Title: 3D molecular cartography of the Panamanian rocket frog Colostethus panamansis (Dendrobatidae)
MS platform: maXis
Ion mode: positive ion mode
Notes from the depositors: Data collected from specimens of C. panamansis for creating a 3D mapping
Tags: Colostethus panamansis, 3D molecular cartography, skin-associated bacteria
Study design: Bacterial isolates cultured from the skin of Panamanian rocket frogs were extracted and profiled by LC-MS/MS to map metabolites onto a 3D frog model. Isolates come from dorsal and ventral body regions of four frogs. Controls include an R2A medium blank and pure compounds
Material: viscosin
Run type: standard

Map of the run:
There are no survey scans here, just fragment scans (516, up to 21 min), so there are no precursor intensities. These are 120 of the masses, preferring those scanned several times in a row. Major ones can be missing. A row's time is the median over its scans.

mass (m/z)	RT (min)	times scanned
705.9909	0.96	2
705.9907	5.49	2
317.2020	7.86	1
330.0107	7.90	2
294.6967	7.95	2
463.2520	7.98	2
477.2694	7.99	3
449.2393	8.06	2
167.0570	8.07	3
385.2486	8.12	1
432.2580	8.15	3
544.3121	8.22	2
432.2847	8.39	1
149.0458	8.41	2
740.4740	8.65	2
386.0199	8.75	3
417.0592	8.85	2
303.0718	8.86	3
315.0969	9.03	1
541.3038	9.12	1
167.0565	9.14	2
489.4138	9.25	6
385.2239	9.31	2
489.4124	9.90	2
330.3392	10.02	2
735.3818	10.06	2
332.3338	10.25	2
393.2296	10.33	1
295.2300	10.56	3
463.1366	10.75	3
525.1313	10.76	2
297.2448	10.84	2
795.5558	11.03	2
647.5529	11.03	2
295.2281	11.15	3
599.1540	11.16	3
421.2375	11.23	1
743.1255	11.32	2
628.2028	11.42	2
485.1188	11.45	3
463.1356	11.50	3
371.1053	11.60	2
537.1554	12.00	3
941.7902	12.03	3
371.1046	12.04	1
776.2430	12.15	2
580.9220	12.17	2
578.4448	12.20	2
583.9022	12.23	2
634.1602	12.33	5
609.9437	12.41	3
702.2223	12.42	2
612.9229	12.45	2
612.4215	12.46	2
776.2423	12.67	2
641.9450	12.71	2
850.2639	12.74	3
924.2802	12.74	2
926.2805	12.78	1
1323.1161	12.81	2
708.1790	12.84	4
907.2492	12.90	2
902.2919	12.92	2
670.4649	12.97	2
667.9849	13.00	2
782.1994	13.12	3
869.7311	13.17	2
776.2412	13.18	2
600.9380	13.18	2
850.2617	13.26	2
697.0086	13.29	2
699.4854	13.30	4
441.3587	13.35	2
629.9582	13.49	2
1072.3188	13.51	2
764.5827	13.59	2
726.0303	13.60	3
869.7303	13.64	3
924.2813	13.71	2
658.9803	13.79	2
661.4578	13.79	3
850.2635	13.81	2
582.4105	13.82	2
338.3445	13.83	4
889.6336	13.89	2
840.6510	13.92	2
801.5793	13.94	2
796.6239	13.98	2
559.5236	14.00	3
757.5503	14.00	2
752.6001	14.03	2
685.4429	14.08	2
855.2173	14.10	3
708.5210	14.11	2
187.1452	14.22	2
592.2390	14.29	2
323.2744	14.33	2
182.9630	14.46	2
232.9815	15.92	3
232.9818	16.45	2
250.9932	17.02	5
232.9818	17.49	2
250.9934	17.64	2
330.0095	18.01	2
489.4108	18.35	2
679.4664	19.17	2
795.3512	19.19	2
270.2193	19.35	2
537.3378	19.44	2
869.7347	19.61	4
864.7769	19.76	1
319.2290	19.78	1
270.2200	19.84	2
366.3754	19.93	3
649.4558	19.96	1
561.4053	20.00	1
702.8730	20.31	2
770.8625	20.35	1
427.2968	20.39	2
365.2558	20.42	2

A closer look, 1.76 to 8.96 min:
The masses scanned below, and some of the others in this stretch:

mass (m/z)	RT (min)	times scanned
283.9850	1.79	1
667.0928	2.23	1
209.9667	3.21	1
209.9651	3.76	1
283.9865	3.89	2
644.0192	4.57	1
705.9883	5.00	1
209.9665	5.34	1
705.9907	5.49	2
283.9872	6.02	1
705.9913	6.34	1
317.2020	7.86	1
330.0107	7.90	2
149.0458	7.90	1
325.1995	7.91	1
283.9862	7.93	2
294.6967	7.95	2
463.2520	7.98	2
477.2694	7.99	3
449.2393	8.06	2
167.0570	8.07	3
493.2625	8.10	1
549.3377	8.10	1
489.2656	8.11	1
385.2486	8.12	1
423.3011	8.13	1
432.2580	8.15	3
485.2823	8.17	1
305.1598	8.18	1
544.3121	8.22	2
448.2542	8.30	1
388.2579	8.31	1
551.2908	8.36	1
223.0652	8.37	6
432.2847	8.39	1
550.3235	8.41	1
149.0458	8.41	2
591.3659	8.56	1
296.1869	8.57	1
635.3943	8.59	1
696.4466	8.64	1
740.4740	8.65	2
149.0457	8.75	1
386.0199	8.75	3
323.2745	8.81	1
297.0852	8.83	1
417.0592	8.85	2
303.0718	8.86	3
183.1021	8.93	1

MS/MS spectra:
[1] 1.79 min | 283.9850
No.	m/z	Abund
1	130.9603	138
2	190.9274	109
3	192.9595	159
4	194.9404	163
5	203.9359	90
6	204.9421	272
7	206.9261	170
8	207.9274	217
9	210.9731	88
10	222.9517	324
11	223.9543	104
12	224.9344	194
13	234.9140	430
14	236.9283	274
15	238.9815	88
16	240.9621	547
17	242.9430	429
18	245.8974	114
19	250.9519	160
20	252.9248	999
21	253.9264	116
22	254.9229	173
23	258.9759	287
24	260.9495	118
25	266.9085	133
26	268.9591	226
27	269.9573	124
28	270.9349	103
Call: Reads as inorganic or metal-containing ion. Confidence 0.80.

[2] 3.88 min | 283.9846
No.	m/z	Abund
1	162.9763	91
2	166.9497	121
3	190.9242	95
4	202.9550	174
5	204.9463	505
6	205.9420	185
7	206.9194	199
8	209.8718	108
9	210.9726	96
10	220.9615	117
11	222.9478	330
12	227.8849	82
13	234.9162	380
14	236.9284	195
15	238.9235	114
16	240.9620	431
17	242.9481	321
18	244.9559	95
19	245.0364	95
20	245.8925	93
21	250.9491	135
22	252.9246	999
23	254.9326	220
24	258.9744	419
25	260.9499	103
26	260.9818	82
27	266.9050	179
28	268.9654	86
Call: Reads as inorganic or metal-containing ion. Confidence 0.80.

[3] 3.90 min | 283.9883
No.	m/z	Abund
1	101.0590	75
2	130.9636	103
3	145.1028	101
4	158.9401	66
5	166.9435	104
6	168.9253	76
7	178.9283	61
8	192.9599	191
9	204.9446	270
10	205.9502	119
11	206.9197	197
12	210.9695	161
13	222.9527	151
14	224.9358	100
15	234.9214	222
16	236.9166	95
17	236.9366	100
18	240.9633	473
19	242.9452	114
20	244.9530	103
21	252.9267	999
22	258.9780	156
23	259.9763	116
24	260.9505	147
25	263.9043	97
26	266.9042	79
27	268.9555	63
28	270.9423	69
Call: Tentative composition C12H8Cl2NO3+. Some main peaks are unassigned, so the spectrum may be mixed.

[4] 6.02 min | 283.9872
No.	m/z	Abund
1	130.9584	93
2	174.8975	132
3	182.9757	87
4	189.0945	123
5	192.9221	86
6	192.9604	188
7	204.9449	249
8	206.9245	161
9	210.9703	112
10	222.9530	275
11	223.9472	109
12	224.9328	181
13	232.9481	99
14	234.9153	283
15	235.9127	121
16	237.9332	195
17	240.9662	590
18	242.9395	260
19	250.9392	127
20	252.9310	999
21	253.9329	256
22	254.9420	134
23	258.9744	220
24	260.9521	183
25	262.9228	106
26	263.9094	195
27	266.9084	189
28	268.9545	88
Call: Tentative composition C12H8Cl2NO3+. Some main peaks are unassigned, so the spectrum may be mixed.

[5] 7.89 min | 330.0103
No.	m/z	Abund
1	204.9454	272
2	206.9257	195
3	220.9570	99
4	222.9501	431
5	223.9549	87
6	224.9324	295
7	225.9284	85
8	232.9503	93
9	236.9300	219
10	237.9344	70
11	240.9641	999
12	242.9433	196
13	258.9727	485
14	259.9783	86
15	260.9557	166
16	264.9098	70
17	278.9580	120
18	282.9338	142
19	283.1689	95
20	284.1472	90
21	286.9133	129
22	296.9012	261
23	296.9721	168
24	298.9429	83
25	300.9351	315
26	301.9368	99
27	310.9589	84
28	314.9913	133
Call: Reads as inorganic or metal-containing ion. Confidence 0.80.

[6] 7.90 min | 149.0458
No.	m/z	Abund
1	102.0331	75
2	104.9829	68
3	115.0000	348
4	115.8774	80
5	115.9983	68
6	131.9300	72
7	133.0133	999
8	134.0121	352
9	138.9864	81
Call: Tentative composition C5H9O5+. Another ion of the same compound would help confirm this. Confidence 0.68.
Assigned peaks: 104.9829: C2HO5+ (loss of C3H8); 133.0133: C4H5O5+ (loss of CH4)

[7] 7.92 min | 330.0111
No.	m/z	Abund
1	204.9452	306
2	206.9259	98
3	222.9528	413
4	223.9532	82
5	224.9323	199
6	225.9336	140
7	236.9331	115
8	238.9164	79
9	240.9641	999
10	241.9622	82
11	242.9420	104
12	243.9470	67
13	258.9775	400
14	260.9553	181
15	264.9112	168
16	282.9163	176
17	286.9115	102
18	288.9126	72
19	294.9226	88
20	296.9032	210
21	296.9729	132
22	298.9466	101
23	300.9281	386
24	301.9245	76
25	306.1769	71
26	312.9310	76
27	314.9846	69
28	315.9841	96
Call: Reads as inorganic or metal-containing ion. Confidence 0.80.

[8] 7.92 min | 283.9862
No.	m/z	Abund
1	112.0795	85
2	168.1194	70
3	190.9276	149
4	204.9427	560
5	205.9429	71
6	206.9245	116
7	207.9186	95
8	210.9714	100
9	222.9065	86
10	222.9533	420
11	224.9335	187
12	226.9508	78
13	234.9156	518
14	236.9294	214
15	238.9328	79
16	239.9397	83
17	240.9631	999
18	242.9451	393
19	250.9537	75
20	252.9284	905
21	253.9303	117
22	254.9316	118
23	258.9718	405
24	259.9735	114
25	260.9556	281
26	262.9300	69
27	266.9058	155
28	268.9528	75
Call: Reads as inorganic or metal-containing ion. Confidence 0.80.

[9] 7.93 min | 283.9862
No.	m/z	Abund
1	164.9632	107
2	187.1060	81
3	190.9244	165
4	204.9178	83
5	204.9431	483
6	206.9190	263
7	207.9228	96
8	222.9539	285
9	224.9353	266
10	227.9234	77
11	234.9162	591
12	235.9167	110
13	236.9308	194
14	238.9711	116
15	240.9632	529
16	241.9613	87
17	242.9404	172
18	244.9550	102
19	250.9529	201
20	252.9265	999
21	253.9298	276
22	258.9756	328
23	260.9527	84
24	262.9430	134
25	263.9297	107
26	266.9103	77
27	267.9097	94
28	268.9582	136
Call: Reads as inorganic or metal-containing ion. Confidence 0.80.

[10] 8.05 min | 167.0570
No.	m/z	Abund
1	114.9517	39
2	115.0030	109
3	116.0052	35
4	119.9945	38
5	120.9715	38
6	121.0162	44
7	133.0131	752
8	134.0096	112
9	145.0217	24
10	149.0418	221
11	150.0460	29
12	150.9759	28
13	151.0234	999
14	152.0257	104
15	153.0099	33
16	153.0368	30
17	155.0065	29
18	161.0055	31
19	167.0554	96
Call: Formula candidates: C6H7N4O2+ 0.72. Top candidate: [M+H]+ of C6H6N4O2.

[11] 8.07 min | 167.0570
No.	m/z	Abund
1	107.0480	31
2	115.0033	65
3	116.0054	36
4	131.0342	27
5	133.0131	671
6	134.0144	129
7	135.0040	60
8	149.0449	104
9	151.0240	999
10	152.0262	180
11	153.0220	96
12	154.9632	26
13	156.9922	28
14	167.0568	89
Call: Formula candidates: C6H7N4O2+ 0.57. Top candidate: [M+H]+ of C6H6N4O2. Assuming C6H7N4O2+: fragment formulas: 151.0240 C5H3N4O2+, 149.0449 C6H5N4O+.

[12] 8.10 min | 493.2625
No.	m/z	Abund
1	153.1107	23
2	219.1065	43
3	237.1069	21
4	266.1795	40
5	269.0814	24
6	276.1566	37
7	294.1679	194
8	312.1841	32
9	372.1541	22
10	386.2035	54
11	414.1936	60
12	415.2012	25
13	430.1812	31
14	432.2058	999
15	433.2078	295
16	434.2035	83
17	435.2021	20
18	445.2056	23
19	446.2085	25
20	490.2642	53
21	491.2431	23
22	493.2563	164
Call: Not annotated.

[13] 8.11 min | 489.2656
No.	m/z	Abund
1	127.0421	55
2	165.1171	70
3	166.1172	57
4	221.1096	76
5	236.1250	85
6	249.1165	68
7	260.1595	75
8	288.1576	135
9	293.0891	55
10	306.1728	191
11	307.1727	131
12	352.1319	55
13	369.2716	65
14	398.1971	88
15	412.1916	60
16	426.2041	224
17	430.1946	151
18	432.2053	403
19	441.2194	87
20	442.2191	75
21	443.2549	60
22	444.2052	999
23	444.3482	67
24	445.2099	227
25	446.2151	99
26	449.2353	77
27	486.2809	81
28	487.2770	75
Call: Neutral losses: C2H7N to 444.2052, C3H9N to 430.1946.

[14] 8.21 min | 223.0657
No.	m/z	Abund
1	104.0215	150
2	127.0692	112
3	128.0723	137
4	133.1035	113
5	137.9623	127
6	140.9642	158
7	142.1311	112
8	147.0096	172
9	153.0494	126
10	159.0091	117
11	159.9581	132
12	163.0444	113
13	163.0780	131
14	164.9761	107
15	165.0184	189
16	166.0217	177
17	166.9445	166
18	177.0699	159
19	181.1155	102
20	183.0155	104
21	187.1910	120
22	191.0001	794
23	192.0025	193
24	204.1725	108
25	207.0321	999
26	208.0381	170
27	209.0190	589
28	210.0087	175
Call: Neutral losses: C2H4O2 to 163.0444.

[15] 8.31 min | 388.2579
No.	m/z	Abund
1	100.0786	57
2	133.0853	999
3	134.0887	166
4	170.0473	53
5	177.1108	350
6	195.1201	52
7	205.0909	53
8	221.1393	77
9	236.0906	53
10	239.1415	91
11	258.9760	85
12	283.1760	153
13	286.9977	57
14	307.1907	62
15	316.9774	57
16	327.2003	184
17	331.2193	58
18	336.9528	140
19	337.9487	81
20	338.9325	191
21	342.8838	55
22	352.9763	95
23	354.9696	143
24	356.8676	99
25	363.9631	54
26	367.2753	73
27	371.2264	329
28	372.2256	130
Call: Tentatively Octaethylene glycol, OCCOCCOCCOCCOCCOCCOCCOCCO (C16H34O9, [M+NH4]+). Confidence 0.50.
Possible structures for C16H34O9 [M+NH4]+ (probability): 50% Octaethylene glycol, OCCOCCOCCOCCOCCOCCOCCOCCO; 50% something else
Assigned peaks: 133.0853: C6H13O3+; 177.1108: C8H17O4+; 283.1760: C12H27O7+; 327.2003: C14H31O8+ (loss of C2H7NO); 371.2264: C16H35O9+ (loss of NH3); 372.2256: C15H34NO9+ (loss of CH4)

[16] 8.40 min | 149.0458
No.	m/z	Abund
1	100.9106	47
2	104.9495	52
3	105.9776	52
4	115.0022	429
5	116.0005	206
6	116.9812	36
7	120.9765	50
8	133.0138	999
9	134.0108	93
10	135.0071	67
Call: Tentative composition C5H9O5+. Another ion of the same compound would help confirm this. Confidence 0.61.
Assigned peaks: 115.0022: C4H3O4+; 133.0138: C4H5O5+ (loss of CH4)

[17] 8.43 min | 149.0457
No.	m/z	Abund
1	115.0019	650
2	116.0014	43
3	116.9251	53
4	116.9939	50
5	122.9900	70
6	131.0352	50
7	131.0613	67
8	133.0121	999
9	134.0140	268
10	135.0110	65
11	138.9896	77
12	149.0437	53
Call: Tentative composition C5H9O5+. Another ion of the same compound would help confirm this. Confidence 0.63.
Assigned peaks: 115.0019: C4H3O4+; 131.0352: C5H7O4+ (loss of H2O); 133.0121: C4H5O5+ (loss of CH4); 149.0437: precursor

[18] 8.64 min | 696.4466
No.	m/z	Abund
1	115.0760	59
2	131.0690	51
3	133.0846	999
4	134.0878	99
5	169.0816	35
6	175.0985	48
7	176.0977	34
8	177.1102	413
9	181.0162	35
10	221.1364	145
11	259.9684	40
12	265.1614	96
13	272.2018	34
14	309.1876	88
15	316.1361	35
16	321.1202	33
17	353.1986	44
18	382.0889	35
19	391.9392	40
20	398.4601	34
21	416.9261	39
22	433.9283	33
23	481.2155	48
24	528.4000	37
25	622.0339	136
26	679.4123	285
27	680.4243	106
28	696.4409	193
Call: Formula candidates: C34H67NO11P+ 0.24.

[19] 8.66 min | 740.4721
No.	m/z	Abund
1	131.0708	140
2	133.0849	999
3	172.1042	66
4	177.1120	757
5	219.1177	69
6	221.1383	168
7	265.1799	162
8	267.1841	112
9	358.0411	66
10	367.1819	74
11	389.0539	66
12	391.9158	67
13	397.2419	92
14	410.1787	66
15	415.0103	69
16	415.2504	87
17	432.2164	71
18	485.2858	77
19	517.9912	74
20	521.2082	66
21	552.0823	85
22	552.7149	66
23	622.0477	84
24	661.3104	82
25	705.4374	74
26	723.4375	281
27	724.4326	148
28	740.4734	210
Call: Tentatively HO-PEG16-OH, OCCOCCOCCOCCOCCOCCOCCOCCOCCOCCOCCOCCOCCOCCOCCOCCO or a related isomer (C32H66O17, [M+NH4]+). A better scan would help confirm this. Confidence 0.69.
Possible structures for C32H66O17 [M+NH4]+ (probability): 25% HO-PEG16-OH, OCCOCCOCCOCCOCCOCCOCCOCCOCCOCCOCCOCCOCCOCCOCCOCCO; 75% something else
Assigned peaks: 131.0708: C6H11O3+; 133.0849: C6H13O3+; 177.1120: C8H17O4+; 219.1177: C17H15+; 221.1383: C10H21O5+; 265.1799: C16H25O3+; 415.2504: C18H39O10+; 723.4375: C32H67O17+ (loss of NH3); 724.4326: C31H66NO17+ (loss of CH4)

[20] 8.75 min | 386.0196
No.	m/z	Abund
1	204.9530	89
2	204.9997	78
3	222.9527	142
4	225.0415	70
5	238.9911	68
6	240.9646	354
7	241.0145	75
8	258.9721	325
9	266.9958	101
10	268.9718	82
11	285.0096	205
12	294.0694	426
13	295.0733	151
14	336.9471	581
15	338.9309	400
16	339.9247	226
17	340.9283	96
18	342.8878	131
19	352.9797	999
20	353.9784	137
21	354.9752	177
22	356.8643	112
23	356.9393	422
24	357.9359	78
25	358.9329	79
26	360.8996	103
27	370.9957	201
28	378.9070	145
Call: Neutral losses: CH5N to 354.9752.

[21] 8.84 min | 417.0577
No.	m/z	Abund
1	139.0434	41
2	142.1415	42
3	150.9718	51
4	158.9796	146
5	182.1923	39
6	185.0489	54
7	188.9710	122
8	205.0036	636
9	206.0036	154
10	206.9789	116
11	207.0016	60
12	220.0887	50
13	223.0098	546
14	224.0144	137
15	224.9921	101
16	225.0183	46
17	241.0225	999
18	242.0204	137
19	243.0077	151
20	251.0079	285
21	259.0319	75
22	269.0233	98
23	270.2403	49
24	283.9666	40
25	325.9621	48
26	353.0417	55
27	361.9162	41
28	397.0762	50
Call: Formula candidates: C15H17N2O10S+ 0.10. Neutral losses: C6H8O6 to 241.0225.

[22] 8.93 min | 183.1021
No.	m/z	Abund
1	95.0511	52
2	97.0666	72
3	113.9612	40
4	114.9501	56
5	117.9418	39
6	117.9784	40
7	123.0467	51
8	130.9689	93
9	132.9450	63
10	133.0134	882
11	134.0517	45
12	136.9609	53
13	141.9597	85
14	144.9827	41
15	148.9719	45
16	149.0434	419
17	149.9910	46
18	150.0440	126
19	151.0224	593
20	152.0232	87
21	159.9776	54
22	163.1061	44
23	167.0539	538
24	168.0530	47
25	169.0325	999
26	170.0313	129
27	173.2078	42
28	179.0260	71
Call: Tentative composition C10H15O3+. This spectrum alone may not be enough to confirm it. Some main peaks are unassigned, so the spectrum may be mixed.

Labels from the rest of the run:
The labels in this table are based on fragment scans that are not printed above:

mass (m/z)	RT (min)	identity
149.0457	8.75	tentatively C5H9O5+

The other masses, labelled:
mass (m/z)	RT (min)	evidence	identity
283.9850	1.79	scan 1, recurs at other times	probably an inorganic or metal-containing ion (perhaps background, or a peak's tail)
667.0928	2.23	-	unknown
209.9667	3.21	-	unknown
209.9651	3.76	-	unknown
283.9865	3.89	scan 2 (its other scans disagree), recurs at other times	probably an inorganic or metal-containing ion (perhaps background, or a peak's tail)
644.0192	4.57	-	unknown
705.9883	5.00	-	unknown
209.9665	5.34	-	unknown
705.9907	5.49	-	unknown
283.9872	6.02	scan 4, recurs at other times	tentatively C12H8Cl2NO3+ (the spectrum may be mixed) (perhaps background, or a peak's tail)
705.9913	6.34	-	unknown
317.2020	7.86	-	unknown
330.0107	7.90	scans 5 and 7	probably an inorganic or metal-containing ion
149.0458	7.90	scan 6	tentatively C5H9O5+
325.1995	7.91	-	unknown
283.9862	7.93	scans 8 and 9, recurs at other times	probably an inorganic or metal-containing ion (perhaps background, or a peak's tail)
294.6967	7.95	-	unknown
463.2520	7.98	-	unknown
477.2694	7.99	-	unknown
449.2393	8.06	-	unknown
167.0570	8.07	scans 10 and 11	unknown
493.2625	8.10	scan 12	unknown
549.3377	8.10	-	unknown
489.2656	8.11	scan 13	unknown
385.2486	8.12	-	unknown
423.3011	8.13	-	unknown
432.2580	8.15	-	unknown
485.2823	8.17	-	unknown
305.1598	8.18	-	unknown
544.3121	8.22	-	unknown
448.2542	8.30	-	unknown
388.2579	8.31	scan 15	tentatively Octaethylene glycol, C16H34O9 [M+NH4]+, usually a lab contaminant
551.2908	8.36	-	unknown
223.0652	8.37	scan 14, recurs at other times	unknown (perhaps background, or a peak's tail)
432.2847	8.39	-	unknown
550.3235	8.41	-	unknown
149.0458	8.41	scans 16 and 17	tentatively C5H9O5+
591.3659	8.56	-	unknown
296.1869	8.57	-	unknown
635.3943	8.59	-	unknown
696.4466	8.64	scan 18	unknown
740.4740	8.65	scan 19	tentatively HO-PEG16-OH or an isomer, C32H66O17 [M+NH4]+, usually a lab contaminant
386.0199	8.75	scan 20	unknown
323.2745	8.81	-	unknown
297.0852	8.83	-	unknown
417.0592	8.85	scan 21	unknown
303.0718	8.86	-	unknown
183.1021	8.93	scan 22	tentatively C10H15O3+ (the spectrum may be mixed)